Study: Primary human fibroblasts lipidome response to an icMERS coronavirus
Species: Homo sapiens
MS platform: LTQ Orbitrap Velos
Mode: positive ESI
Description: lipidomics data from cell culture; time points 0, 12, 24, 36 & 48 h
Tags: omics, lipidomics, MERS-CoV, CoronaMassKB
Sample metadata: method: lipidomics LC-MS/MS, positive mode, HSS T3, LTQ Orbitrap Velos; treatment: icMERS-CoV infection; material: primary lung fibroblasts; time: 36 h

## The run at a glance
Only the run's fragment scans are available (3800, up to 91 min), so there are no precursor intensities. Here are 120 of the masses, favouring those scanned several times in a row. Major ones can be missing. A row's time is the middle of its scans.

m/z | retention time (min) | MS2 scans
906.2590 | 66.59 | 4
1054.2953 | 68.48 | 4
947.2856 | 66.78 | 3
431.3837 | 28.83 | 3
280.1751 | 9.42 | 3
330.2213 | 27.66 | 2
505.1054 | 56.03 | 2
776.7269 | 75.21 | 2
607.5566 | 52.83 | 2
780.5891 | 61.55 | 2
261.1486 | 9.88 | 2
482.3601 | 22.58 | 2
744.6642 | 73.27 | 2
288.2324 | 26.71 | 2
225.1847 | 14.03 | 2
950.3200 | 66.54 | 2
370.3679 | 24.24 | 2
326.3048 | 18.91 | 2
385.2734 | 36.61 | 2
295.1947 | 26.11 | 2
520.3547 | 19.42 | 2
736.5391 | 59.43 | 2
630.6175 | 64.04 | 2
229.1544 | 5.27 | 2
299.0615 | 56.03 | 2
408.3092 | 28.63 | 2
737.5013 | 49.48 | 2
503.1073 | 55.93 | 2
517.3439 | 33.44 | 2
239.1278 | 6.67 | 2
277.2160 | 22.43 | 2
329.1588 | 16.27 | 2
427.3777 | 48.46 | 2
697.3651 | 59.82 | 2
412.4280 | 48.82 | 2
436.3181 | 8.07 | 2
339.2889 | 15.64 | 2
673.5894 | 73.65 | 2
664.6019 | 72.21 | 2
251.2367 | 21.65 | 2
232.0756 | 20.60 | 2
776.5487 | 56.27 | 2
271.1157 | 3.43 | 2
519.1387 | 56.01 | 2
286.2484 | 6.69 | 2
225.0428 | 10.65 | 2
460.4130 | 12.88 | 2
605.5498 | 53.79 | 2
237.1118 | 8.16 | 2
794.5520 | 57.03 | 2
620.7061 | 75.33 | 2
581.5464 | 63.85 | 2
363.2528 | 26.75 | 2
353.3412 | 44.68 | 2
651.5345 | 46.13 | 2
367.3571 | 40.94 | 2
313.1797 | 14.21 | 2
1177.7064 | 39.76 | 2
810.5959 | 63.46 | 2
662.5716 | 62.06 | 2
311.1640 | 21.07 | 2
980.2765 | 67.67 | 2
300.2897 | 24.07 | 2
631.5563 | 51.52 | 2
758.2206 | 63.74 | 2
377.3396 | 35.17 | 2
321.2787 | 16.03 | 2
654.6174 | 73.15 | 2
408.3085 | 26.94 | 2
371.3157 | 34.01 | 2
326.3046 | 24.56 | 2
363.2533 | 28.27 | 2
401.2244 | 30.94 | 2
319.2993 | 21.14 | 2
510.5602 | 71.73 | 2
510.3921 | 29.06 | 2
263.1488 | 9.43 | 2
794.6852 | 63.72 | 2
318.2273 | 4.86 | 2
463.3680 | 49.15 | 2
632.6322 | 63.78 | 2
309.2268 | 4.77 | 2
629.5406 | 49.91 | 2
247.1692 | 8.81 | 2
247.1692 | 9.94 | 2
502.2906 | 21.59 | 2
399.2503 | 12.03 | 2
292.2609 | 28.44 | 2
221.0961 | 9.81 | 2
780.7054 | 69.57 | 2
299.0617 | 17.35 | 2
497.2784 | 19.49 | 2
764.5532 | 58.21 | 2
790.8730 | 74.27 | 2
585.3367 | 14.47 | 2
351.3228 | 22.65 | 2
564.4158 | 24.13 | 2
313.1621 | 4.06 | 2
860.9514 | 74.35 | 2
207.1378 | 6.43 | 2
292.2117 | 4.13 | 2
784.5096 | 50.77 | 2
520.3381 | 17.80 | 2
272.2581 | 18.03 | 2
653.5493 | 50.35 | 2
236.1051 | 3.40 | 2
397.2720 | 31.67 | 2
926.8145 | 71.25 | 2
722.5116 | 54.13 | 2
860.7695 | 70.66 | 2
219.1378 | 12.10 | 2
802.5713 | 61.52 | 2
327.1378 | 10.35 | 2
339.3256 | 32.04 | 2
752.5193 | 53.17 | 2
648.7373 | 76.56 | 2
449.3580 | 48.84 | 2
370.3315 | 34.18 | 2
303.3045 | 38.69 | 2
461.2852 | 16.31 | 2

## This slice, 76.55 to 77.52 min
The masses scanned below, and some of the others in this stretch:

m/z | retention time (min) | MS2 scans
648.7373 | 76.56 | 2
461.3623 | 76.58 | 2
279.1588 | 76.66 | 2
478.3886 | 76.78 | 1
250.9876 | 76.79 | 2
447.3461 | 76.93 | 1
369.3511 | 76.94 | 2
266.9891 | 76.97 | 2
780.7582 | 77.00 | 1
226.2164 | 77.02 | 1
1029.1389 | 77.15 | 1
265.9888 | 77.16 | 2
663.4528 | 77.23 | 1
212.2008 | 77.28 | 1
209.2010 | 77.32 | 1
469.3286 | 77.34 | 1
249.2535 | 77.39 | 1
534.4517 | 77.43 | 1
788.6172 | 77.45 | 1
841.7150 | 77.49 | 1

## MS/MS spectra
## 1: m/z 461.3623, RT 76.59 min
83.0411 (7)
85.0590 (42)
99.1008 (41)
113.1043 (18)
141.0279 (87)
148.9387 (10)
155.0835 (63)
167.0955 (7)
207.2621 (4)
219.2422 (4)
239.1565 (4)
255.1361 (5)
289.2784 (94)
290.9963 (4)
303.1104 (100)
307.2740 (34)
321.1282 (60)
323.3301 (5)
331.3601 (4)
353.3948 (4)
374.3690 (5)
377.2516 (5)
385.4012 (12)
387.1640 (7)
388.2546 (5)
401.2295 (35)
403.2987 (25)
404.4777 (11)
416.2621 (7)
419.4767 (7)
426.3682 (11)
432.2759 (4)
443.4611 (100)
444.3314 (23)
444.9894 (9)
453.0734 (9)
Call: Best ion formula, uncertain: C29H49O4+. This scan alone may not settle the call. Much of the strong signal is not assigned to this ion.

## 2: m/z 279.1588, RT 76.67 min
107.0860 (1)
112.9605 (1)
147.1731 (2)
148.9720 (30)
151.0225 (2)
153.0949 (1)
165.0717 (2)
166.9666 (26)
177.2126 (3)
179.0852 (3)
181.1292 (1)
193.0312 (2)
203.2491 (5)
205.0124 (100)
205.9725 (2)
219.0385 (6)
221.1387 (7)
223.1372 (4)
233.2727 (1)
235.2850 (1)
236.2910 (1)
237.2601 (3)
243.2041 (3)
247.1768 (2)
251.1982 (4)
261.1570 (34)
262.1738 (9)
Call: Best ion formula, uncertain: C16H23O4+. Much of the strong signal is not assigned to this ion.

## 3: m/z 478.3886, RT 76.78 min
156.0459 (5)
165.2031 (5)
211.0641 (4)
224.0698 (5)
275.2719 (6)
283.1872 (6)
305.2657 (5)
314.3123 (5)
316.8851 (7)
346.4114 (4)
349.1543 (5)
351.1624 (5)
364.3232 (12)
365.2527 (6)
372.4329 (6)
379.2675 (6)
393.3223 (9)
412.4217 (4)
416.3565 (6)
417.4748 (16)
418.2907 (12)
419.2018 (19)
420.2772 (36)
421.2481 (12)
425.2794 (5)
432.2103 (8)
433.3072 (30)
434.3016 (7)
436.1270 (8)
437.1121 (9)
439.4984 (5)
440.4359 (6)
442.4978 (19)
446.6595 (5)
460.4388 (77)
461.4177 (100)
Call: Best ion formula, uncertain: C29H52NO4+. This scan alone may not settle the call. Much of the strong signal is not assigned to this ion.

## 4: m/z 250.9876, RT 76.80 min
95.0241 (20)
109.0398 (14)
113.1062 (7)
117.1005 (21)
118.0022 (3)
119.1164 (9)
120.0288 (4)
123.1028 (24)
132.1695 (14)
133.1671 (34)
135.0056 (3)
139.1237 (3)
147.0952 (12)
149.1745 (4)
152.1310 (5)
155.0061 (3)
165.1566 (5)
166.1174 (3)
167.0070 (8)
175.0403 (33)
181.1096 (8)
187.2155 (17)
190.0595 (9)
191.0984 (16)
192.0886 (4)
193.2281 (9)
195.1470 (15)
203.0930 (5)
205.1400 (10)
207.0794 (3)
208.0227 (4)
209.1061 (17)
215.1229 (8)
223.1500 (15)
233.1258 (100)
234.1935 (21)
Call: Likely inorganic or metal-containing ion. This scan alone may not settle the call.

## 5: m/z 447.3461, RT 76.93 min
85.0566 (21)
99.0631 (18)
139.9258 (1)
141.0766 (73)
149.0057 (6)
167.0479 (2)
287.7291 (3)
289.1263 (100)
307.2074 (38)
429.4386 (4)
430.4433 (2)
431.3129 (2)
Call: Best ion formula, uncertain: C28H47O4+. This ion alone may not settle the call. Much of the strong signal is not assigned to this ion.

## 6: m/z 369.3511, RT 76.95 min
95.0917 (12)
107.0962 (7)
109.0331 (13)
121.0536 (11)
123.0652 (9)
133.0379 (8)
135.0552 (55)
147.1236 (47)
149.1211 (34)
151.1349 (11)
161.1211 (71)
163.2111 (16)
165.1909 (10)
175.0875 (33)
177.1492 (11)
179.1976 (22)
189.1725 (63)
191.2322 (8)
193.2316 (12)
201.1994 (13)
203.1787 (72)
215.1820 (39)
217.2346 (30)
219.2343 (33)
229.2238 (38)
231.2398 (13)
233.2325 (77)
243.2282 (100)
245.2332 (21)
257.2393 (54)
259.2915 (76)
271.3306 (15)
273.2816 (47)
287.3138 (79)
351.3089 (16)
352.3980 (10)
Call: Composition C27H45+; not identified further. This scan alone may not settle the call. Much of the strong signal is not assigned to this ion.

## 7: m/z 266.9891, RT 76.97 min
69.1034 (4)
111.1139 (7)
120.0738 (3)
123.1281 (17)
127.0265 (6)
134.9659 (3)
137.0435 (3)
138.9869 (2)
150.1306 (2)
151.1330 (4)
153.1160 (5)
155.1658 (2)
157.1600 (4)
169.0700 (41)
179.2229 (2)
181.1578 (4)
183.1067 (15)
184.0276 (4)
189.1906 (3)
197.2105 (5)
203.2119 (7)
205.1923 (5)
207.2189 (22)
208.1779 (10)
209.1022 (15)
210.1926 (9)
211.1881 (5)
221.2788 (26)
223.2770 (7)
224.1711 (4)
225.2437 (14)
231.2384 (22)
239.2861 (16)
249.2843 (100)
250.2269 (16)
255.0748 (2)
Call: Likely inorganic or metal-containing ion. This scan alone may not settle the call.

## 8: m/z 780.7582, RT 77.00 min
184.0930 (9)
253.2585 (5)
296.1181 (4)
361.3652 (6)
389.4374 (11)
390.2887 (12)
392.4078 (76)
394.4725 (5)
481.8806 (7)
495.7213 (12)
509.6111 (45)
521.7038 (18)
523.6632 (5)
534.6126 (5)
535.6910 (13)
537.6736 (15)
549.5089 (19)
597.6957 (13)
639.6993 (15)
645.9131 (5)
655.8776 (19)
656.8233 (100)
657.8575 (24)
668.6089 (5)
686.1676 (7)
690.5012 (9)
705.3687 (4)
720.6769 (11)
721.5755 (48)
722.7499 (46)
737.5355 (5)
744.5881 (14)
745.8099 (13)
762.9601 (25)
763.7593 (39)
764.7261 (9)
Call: Best ion formula, uncertain: C53H98NO2+. Much of the strong signal is not assigned to this ion.

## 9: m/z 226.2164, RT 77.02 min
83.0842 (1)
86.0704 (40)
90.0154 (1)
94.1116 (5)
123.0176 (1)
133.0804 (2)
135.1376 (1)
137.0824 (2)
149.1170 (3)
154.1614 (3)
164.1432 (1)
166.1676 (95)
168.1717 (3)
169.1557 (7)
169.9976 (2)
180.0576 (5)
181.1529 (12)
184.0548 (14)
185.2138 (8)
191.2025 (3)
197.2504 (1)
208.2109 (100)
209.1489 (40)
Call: Best ion formula, uncertain: C14H28NO+. This scan alone may not settle the call. Much of the strong signal is not assigned to this ion.

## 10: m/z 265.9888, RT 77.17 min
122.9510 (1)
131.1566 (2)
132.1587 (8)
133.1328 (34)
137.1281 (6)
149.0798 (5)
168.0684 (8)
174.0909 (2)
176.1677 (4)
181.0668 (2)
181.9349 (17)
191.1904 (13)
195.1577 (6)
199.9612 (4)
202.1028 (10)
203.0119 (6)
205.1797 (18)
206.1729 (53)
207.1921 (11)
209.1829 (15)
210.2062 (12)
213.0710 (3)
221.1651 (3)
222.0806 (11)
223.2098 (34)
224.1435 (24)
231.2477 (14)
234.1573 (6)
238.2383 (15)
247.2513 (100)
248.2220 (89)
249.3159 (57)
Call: Likely inorganic or metal-containing ion. This scan alone may not settle the call.

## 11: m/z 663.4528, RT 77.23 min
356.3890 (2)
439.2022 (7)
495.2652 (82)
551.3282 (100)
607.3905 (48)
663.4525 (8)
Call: [M+H]+ of C42H63O4P, probably Tris(2,4-di-tert-butylphenyl)phosphate, CC(C)(C)c1ccc(OP(=O)(Oc2ccc(C(C)(C)C)cc2C(C)(C)C)Oc2ccc(C(C)(C)C)cc2C(C)(C)C)c(C(C)(C)C)c1. Class: Organic phosphoric acids and derivatives.
Peak assignments: 663.4525 = precursor; 607.3905 = C38H56O4P+ (C4H8 lost); 551.3282 = C34H48O4P+; 495.2652 = C30H40O4P+; 439.2022 = C26H32O4P+
Chance of each structure for C42H63O4P [M+H]+: Tris(2,4-di-tert-butylphenyl)phosphate, CC(C)(C)c1ccc(OP(=O)(Oc2ccc(C(C)(C)C)cc2C(C)(C)C)Oc2ccc(C(C)(C)C)cc2C(C)(C)C)c(C(C)(C)C)c1: 0.80; tris(3,5-ditert-butylphenyl) phosphate, CC(C)(C)c1cc(OP(=O)(Oc2cc(C(C)(C)C)cc(C(C)(C)C)c2)Oc2cc(C(C)(C)C)cc(C(C)(C)C)c2)cc(C(C)(C)C)c1: 0.04; something else: 0.16

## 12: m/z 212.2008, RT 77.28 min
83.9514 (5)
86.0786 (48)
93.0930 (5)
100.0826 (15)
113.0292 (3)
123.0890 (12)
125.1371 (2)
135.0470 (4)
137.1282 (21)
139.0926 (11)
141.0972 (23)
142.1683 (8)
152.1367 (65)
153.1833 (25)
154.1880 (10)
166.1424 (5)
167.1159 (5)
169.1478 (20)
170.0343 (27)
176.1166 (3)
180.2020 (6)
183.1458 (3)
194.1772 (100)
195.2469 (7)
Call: Best ion formula, uncertain: C13H26NO+. Much of the strong signal is not assigned to this ion.

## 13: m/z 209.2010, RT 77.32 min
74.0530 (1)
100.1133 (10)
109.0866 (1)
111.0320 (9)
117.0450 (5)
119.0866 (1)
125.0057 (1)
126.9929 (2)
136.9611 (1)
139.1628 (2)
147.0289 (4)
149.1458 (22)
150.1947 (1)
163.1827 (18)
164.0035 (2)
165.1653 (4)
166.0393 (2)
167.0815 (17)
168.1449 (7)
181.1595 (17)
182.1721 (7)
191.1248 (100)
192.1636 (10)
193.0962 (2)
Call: Composition C13H25N2+; not identified further. This scan alone may not settle the call. Much of the strong signal is not assigned to this ion.

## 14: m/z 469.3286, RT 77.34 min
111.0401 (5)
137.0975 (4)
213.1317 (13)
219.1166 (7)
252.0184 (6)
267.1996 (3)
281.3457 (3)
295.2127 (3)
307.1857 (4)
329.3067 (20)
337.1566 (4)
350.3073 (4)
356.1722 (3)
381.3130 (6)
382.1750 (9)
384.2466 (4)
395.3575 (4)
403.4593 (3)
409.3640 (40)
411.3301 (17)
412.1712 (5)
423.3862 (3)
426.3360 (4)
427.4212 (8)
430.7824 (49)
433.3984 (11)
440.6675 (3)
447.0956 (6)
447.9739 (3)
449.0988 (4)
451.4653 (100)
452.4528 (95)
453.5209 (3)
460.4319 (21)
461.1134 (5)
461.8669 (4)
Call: Best ion formula, uncertain: C28H46NaO4+. This scan alone may not settle the call.

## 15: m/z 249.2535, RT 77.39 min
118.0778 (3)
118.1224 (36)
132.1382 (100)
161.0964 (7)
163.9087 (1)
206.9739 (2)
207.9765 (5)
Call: Small ions: 132.1382 C7H18NO+, 118.1224 C6H16NO+. Formula: undetermined. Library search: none.

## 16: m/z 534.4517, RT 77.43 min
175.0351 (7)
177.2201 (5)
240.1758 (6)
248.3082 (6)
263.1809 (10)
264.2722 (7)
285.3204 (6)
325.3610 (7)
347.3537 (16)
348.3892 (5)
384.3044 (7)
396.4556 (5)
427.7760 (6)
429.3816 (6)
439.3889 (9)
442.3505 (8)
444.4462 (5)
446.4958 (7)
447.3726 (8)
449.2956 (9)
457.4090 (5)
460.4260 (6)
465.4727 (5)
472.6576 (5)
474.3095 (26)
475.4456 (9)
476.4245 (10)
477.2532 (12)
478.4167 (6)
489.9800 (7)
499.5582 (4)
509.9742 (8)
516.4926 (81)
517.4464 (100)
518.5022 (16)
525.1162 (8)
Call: Best ion formula, uncertain: C33H60NO4+.

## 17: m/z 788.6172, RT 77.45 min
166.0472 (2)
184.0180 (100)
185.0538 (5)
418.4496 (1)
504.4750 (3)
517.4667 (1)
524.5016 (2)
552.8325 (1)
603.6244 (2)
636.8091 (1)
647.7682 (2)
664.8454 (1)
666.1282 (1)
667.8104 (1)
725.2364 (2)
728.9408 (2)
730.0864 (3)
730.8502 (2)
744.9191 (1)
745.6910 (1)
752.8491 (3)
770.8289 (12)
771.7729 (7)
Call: Best ion formula, uncertain: C44H87NO8P+. This scan alone may not settle the call. Much of the strong signal is not assigned to this ion.

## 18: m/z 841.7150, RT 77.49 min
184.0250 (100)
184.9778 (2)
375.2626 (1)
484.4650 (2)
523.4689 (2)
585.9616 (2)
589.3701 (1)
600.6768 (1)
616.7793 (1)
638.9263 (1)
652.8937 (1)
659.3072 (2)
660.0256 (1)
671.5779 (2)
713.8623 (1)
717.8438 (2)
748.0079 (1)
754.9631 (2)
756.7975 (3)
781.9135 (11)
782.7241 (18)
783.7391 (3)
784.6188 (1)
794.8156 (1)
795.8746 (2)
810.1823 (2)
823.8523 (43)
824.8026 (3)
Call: Tentatively the lipid SM 44:1;O3 (C49H99N2O7P, [M+H-H2O]+).

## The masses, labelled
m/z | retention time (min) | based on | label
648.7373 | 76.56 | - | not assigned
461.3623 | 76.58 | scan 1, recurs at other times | tentatively C29H49O4+ (the spectrum may be mixed) (perhaps background, or a peak's tail)
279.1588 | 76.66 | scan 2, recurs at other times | tentatively C16H23O4+ (the spectrum may be mixed) (perhaps background, or a peak's tail)
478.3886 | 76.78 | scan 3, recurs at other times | tentatively C29H52NO4+ (the spectrum may be mixed) (perhaps background, or a peak's tail)
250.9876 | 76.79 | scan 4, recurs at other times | probably an inorganic or metal-containing ion (perhaps background, or a peak's tail)
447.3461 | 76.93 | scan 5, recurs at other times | tentatively C28H47O4+ (the spectrum may be mixed) (perhaps background, or a peak's tail)
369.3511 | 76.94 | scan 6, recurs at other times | probably C27H45+ (the spectrum may be mixed) (perhaps background, or a peak's tail)
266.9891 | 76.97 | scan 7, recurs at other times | probably an inorganic or metal-containing ion (perhaps background, or a peak's tail)
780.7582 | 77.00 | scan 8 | tentatively C53H98NO2+ (the spectrum may be mixed)
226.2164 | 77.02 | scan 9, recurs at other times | tentatively C14H28NO+ (the spectrum may be mixed) (perhaps background, or a peak's tail)
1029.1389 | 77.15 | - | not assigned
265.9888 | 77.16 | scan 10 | probably an inorganic or metal-containing ion
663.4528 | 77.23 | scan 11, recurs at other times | likely Tris(2,4-di-tert-butylphenyl)phosphate, C42H63O4P [M+H]+, usually a lab contaminant (perhaps background, or a peak's tail)
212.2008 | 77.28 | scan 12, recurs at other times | tentatively C13H26NO+ (the spectrum may be mixed) (perhaps background, or a peak's tail)
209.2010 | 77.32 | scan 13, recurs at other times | probably C13H25N2+ (the spectrum may be mixed) (perhaps background, or a peak's tail)
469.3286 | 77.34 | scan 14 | tentatively C28H46NaO4+
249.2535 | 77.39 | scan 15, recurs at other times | not assigned (perhaps background, or a peak's tail)
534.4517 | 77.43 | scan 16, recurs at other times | tentatively C33H60NO4+ (perhaps background, or a peak's tail)
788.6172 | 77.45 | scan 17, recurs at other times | tentatively C44H87NO8P+ (the spectrum may be mixed) (perhaps background, or a peak's tail)
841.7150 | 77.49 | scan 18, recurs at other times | tentatively SM 44:1;O3, C49H99N2O7P [M+H-H2O]+ (perhaps background, or a peak's tail)